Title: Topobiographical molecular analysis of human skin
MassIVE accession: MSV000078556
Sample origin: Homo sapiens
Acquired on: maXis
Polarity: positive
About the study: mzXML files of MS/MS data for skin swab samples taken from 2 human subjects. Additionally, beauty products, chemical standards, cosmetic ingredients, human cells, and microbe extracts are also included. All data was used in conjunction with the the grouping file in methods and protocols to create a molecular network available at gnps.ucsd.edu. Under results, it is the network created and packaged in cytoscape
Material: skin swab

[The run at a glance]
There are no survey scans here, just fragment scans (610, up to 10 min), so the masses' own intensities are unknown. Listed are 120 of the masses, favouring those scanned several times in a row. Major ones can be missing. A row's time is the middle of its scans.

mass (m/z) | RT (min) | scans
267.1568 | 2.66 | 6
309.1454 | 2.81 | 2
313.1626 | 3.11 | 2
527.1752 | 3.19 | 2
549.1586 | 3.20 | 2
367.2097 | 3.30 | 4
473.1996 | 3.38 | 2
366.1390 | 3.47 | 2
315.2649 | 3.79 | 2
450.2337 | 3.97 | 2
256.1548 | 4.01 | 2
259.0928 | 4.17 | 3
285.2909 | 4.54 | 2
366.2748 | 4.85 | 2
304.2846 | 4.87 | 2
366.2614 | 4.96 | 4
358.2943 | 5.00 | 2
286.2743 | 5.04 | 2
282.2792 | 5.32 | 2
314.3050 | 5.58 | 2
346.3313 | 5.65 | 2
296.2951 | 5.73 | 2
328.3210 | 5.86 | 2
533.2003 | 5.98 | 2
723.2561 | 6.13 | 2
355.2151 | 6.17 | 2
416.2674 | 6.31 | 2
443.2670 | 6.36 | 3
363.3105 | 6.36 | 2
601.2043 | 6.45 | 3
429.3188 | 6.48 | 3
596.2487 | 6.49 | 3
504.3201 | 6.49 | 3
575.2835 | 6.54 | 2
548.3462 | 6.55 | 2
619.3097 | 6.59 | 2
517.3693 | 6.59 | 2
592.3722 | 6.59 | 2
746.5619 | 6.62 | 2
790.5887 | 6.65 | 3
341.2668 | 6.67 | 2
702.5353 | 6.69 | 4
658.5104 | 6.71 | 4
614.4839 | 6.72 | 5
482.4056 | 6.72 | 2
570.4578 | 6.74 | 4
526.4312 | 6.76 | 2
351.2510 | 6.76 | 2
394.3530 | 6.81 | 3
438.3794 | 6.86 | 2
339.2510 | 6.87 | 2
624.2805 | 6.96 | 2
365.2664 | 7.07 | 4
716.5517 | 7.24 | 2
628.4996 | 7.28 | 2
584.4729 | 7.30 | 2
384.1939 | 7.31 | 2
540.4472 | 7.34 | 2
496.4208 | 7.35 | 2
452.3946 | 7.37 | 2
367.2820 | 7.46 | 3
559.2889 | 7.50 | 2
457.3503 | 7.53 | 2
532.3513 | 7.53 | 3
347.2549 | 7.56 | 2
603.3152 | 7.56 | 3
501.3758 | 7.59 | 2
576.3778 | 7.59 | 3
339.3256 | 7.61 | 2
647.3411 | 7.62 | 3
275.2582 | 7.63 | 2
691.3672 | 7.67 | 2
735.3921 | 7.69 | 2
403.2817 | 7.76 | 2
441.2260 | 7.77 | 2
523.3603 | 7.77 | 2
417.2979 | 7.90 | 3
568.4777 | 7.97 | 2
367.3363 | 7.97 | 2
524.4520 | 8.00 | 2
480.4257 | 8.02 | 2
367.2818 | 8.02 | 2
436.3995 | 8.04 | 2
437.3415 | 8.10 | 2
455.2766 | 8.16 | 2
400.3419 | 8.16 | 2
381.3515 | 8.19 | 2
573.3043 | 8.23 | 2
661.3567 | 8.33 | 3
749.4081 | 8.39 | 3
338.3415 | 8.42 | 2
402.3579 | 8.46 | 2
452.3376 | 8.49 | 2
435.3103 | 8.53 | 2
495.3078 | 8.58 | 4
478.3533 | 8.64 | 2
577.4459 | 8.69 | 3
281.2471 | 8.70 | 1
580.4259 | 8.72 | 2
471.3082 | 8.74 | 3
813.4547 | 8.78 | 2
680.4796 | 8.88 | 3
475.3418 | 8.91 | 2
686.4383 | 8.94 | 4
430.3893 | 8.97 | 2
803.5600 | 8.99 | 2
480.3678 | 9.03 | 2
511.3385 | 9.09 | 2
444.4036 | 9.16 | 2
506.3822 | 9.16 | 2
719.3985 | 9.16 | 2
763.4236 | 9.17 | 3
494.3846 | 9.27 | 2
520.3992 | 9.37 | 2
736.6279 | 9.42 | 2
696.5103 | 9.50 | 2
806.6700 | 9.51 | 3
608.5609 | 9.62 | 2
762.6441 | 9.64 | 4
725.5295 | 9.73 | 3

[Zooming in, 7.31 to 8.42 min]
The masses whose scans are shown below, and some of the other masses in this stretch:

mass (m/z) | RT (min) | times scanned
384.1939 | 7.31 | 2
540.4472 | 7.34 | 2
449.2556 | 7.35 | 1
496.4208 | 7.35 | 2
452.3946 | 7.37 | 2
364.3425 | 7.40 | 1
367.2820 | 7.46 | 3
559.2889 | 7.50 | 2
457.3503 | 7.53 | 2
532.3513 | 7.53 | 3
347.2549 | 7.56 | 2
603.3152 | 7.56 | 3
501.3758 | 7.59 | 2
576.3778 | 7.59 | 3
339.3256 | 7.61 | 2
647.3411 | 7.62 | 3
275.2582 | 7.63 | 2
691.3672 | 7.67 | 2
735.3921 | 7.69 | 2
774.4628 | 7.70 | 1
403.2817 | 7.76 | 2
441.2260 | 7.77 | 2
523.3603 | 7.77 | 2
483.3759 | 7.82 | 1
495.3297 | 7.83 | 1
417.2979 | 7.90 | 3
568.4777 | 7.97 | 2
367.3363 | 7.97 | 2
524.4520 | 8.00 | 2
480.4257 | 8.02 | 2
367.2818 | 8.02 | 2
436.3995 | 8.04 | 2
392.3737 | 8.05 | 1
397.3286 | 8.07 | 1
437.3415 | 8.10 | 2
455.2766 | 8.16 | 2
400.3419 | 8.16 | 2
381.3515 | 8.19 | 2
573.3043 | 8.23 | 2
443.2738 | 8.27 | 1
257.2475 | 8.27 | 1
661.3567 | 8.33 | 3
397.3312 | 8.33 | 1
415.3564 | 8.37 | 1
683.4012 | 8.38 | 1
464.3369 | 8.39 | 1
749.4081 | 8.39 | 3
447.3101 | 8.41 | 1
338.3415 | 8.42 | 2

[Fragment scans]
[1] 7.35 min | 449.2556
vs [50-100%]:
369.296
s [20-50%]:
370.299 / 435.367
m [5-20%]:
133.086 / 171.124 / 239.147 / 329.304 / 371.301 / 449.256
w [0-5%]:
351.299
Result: C20H42NaO7S+; most likely C20H42O7S as [M+Na]+. No structure assigned. Confidence 0.93. Likely class: Organic sulfuric acids and derivatives.
Peak assignments: 133.086 = C6H13O3+; 369.296 = C20H42NaO4+ (SO3 lost); 449.256 = C20H42NaO7S+ precursor

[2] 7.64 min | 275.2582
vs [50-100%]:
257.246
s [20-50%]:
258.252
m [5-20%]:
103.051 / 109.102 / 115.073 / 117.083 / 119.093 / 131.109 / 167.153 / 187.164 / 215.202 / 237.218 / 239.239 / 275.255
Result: C16H35O3+; most likely C16H34O3 as [M+H]+. No structure assigned. Confidence 0.73.
Peak assignments: 109.102 = C8H13+; 115.073 = C6H11O2+; 215.202 = C13H27O2+ (C3H8O lost); 257.246 = C16H33O2+ (H2O lost); 275.255 = C16H35O3+ precursor

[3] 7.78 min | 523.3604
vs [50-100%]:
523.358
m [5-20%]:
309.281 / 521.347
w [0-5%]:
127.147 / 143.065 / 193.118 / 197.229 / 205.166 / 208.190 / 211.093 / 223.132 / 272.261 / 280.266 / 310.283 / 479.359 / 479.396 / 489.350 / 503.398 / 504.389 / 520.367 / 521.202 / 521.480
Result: Ion formula C28H52NaO7+; adduct and structure open. Another ion of the same compound would help confirm this.

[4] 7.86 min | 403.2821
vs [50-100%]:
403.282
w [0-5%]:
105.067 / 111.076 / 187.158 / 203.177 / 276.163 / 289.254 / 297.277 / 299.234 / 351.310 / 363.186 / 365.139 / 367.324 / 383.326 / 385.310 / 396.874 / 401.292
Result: Ion formula probably C23H40NaO4+. Another ion of the same compound would help confirm this.

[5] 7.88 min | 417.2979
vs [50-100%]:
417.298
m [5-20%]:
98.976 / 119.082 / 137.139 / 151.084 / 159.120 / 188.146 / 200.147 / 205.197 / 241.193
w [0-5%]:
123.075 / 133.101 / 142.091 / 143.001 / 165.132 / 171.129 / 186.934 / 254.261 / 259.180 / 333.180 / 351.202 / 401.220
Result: Ion formula probably C24H42NaO4+. Another ion of the same compound would help confirm this.

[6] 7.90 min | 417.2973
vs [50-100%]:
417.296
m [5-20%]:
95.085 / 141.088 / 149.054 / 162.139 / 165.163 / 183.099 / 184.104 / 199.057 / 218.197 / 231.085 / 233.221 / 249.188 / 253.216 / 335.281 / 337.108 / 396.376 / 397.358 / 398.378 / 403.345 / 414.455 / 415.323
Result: Ion formula probably C24H42NaO4+. Another ion of the same compound would help confirm this.

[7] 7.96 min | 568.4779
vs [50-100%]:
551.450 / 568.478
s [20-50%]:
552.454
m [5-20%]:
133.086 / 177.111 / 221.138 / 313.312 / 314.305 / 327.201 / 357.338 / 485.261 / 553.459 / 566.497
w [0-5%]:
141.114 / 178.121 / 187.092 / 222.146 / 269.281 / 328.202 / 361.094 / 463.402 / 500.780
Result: Tentatively CCCCCCCCCCCCCCCCOCCOCCOCCOCCOCCOCCOCCO or a related isomer (C30H62O8, [M+NH4]+). Confidence 0.52. Likely class: Organooxygen compounds.
Peak assignments: 178.121 = C11H16NO+; 222.146 = C13H20NO2+; 269.281 = C18H37O+; 327.201 = C14H31O8+; 463.402 = C26H55O6+; 551.450 = C30H63O8+ (NH3 lost); 568.478 = C30H66NO8+ precursor

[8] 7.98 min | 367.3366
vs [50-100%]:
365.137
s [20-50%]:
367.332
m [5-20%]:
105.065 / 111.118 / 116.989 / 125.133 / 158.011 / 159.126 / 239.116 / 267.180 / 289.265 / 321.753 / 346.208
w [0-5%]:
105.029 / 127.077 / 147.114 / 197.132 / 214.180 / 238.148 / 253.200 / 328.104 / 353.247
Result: Ion formula probably C27H43+. A better scan would help confirm this. Some main peaks are unassigned, so the spectrum may be mixed.

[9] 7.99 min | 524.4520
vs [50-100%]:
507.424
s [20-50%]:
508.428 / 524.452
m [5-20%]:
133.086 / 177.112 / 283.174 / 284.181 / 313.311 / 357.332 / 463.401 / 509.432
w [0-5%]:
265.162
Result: Tentatively CCCCCCCCCCCCCCCCOCCOCCOCCOCCOCCOCCO or a related isomer (C28H58O7, [M+NH4]+). Confidence 0.51. Likely class: Organooxygen compounds.
Peak assignments: 265.162 = C12H25O6+; 283.174 = C12H27O7+; 463.401 = C26H55O6+ (C2H7NO lost); 507.424 = C28H59O7+ (NH3 lost); 524.452 = C28H62NO7+ precursor

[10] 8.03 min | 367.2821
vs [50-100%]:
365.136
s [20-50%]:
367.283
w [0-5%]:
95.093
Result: Ion formula C20H40NaO4+; adduct and structure open. Another ion of the same compound would help confirm this. Some main peaks are unassigned, so the spectrum may be mixed.

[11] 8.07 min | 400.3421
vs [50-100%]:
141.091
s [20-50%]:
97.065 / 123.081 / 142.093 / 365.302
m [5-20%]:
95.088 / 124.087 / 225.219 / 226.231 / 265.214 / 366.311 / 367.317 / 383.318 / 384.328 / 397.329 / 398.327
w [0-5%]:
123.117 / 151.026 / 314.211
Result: C23H46NO4+; most likely C23H42O4 as [M+NH4]+. No structure assigned. Confidence 0.92.
Peak assignments: 97.065 = C6H9O+; 123.081 = C8H11O+; 123.117 = C9H15+; 141.091 = C8H13O2+; 225.219 = C15H29O+; 365.302 = C23H41O3+ (H2O + NH3 lost)

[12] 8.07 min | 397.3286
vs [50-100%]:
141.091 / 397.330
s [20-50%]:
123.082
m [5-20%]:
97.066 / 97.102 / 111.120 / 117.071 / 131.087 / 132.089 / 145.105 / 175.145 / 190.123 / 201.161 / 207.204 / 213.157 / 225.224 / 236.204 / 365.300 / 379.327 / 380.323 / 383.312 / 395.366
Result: Ion formula probably C24H45O4+. A better scan would help confirm this. Confidence 0.85.
Peak assignments: 97.102 = C7H13+; 117.071 = C9H9+; 123.082 = C8H11O+; 141.091 = C8H13O2+; 175.145 = C13H19+; 201.161 = C15H21+; 365.300 = C23H41O3+ (CH4O lost); 383.312 = C23H43O4+ (CH2 lost); 397.330 = C24H45O4+ precursor

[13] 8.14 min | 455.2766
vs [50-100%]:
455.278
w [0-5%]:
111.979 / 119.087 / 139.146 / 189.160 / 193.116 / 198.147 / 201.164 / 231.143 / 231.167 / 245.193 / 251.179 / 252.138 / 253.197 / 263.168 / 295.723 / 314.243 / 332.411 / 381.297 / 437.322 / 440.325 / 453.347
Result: Ion formula probably C26H40NaO5+. Another ion of the same compound would help confirm this.

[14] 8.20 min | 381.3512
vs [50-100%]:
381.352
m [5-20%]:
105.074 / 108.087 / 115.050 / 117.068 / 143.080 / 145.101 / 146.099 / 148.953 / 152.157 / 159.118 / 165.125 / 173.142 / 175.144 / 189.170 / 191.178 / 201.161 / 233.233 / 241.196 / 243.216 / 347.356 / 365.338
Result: Ion formula probably C28H45+. A better scan would help confirm this.

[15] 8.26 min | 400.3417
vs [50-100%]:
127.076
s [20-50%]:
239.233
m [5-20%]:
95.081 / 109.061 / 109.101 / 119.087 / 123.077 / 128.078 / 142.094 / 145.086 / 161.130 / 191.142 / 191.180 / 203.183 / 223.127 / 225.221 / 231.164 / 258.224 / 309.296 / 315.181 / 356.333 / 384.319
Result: Ion formula probably C23H46NO4+. Confidence 0.88.
Peak assignments: 109.101 = C8H13+; 119.087 = C9H11+; 127.076 = C7H11O2+; 145.086 = C7H13O3+; 161.130 = C12H17+; 191.142 = C13H19O+; 191.180 = C14H23+; 225.221 = C15H29O+; 239.233 = C16H31O+

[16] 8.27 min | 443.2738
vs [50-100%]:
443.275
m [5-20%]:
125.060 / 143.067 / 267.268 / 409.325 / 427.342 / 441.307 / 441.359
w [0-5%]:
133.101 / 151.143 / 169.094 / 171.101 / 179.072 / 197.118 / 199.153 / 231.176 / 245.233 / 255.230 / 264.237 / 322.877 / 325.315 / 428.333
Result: Ion formula C25H40NaO5+; adduct and structure open. Another ion of the same compound would help confirm this.

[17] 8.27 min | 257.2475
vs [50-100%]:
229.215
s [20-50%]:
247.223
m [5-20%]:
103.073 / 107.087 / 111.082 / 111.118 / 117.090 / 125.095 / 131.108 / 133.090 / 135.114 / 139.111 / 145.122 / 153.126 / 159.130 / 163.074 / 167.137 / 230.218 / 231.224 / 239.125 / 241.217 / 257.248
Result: Tentatively Ethyl myristate, CCCCCCCCCCCCCC(=O)OCC or a related isomer (C16H32O2, [M+H]+). Confidence 0.60. Likely class: Fatty Acyls.
Peak assignments: 103.073 = C5H11O2+; 107.087 = C8H11+; 111.118 = C8H15+; 117.090 = C6H13O2+; 125.095 = C8H13O+; 139.111 = C9H15O+; 145.122 = C8H17O2+; 229.215 = C14H29O2+ (C2H4 lost); 241.217 = C15H29O2+ (CH4 lost); 257.248 = C16H33O2+ precursor
Structure candidates for C16H32O2 [M+H]+, most likely first: Ethyl myristate, CCCCCCCCCCCCCC(=O)OCC, p=0.35; Methyl pentadecanoate, CCCCCCCCCCCCCCC(=O)OC, p=0.06; something else, p=0.59

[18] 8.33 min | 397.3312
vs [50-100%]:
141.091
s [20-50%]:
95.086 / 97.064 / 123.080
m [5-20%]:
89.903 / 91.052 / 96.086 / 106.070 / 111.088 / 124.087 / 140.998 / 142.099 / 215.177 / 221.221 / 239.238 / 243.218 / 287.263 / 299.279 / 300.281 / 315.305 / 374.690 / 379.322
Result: Ion formula C24H45O4+; adduct and structure open. Confidence 0.95.
Peak assignments: 91.052 = C7H7+; 95.086 = C7H11+; 97.064 = C6H9O+; 123.080 = C8H11O+; 141.091 = C8H13O2+; 215.177 = C16H23+; 315.305 = C23H39+; 379.322 = C24H43O3+ (H2O lost)

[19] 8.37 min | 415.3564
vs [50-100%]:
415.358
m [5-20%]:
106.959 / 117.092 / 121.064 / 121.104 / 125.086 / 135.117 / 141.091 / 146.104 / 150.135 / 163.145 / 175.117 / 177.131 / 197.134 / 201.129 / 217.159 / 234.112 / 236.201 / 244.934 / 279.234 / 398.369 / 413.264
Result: Ion formula probably C28H47O2+. A better scan would help confirm this.

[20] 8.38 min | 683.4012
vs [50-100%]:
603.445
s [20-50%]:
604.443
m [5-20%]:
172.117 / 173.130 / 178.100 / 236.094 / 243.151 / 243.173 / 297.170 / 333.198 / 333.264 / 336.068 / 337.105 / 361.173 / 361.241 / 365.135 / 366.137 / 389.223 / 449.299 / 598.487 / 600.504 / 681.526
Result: C31H64NaO12S+; most likely C31H64O12S as [M+Na]+. No structure assigned. A better scan would help confirm this. Confidence 0.79.
Peak assignments: 333.264 = C18H37O5+; 361.241 = C19H37O4S+; 603.445 = C31H64NaO9+ (SO3 lost)
Structure candidates for C31H64O12S [M+Na]+, most likely first: CCCCCCCCCCCCCCCOCCOCCOCCOCCOCCOCCOCCOCCOS(=O)(=O)O (in silico), p=0.13; something else, p=0.87

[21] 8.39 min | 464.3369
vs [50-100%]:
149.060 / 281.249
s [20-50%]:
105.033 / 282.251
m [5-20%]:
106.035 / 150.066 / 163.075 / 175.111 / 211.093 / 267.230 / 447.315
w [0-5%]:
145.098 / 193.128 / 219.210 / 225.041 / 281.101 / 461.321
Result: Ion formula probably C27H46NO5+. Another ion of the same compound would help confirm this. Confidence 0.88.
Peak assignments: 105.033 = C7H5O+; 149.060 = C9H9O2+; 163.075 = C10H11O2+; 175.111 = C12H15O+; 211.093 = C11H15O4+; 219.210 = C16H27+; 267.230 = C17H31O2+; 281.249 = C18H33O2+

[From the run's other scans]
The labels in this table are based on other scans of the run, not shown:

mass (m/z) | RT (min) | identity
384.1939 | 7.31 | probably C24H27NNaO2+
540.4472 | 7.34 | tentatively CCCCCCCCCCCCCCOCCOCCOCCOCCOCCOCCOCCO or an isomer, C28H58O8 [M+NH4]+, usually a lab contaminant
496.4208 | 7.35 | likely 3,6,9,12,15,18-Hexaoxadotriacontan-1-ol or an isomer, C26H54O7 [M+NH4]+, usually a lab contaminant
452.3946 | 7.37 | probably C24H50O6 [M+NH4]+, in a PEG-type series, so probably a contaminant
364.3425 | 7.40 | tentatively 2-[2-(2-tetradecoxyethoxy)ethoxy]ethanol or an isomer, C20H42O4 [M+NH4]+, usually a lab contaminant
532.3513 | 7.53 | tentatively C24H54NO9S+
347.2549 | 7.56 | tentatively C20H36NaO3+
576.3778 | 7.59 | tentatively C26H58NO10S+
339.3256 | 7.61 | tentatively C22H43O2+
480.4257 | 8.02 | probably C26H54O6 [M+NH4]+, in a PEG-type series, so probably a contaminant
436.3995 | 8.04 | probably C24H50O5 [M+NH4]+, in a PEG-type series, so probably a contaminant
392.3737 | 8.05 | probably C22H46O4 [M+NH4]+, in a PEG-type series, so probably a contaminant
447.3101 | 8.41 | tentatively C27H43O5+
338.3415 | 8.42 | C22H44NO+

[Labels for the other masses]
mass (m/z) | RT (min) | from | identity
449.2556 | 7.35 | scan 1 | probably C20H42O7S [M+Na]+
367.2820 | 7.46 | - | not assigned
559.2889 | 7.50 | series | probably an ethoxylated polymer, in a series with steps of C2H4O
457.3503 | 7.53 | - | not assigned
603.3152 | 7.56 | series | probably an ethoxylated polymer, in a series with steps of C2H4O
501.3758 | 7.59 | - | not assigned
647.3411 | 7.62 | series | probably an ethoxylated polymer, in a series with steps of C2H4O
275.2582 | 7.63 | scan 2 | probably C16H34O3 [M+H]+
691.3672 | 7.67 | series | probably an ethoxylated polymer, in a series with steps of C2H4O
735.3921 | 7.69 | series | probably an ethoxylated polymer, in a series with steps of C2H4O
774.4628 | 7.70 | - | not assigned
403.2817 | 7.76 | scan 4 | tentatively C23H40NaO4+
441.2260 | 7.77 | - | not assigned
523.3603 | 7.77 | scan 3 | probably C28H52NaO7+
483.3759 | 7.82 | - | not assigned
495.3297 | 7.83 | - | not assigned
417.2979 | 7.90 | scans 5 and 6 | tentatively C24H42NaO4+
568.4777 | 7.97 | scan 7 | tentatively CCCCCCCCCCCCCCCCOCCOCCOCCOCCOCCOCCOCCO or an isomer, C30H62O8 [M+NH4]+, usually a lab contaminant
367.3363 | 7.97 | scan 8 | tentatively C27H43+ (the spectrum may be mixed)
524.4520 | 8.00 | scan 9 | tentatively CCCCCCCCCCCCCCCCOCCOCCOCCOCCOCCOCCO or an isomer, C28H58O7 [M+NH4]+, usually a lab contaminant
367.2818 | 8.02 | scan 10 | probably C20H40NaO4+ (the spectrum may be mixed)
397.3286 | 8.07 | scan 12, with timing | tentatively C24H45O4+, though it may just be [M+Na]+ of the molecule that gives 392.3737 (C22H46O4)
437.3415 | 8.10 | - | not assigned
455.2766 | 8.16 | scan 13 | tentatively C26H40NaO5+
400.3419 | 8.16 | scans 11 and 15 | probably C23H42O4 [M+NH4]+
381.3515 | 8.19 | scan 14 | tentatively C28H45+
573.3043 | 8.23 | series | probably an ethoxylated polymer, in a series with steps of C2H4O
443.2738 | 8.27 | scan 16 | probably C25H40NaO5+
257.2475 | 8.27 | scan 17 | tentatively Ethyl myristate or an isomer, C16H32O2 [M+H]+
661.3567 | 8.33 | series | probably an ethoxylated polymer, in a series with steps of C2H4O
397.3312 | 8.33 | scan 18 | C24H45O4+
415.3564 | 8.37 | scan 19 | tentatively C28H47O2+
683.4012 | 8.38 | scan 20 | probably C31H64O12S [M+Na]+
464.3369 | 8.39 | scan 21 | tentatively C27H46NO5+
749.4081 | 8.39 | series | probably an ethoxylated polymer, in a series with steps of C2H4O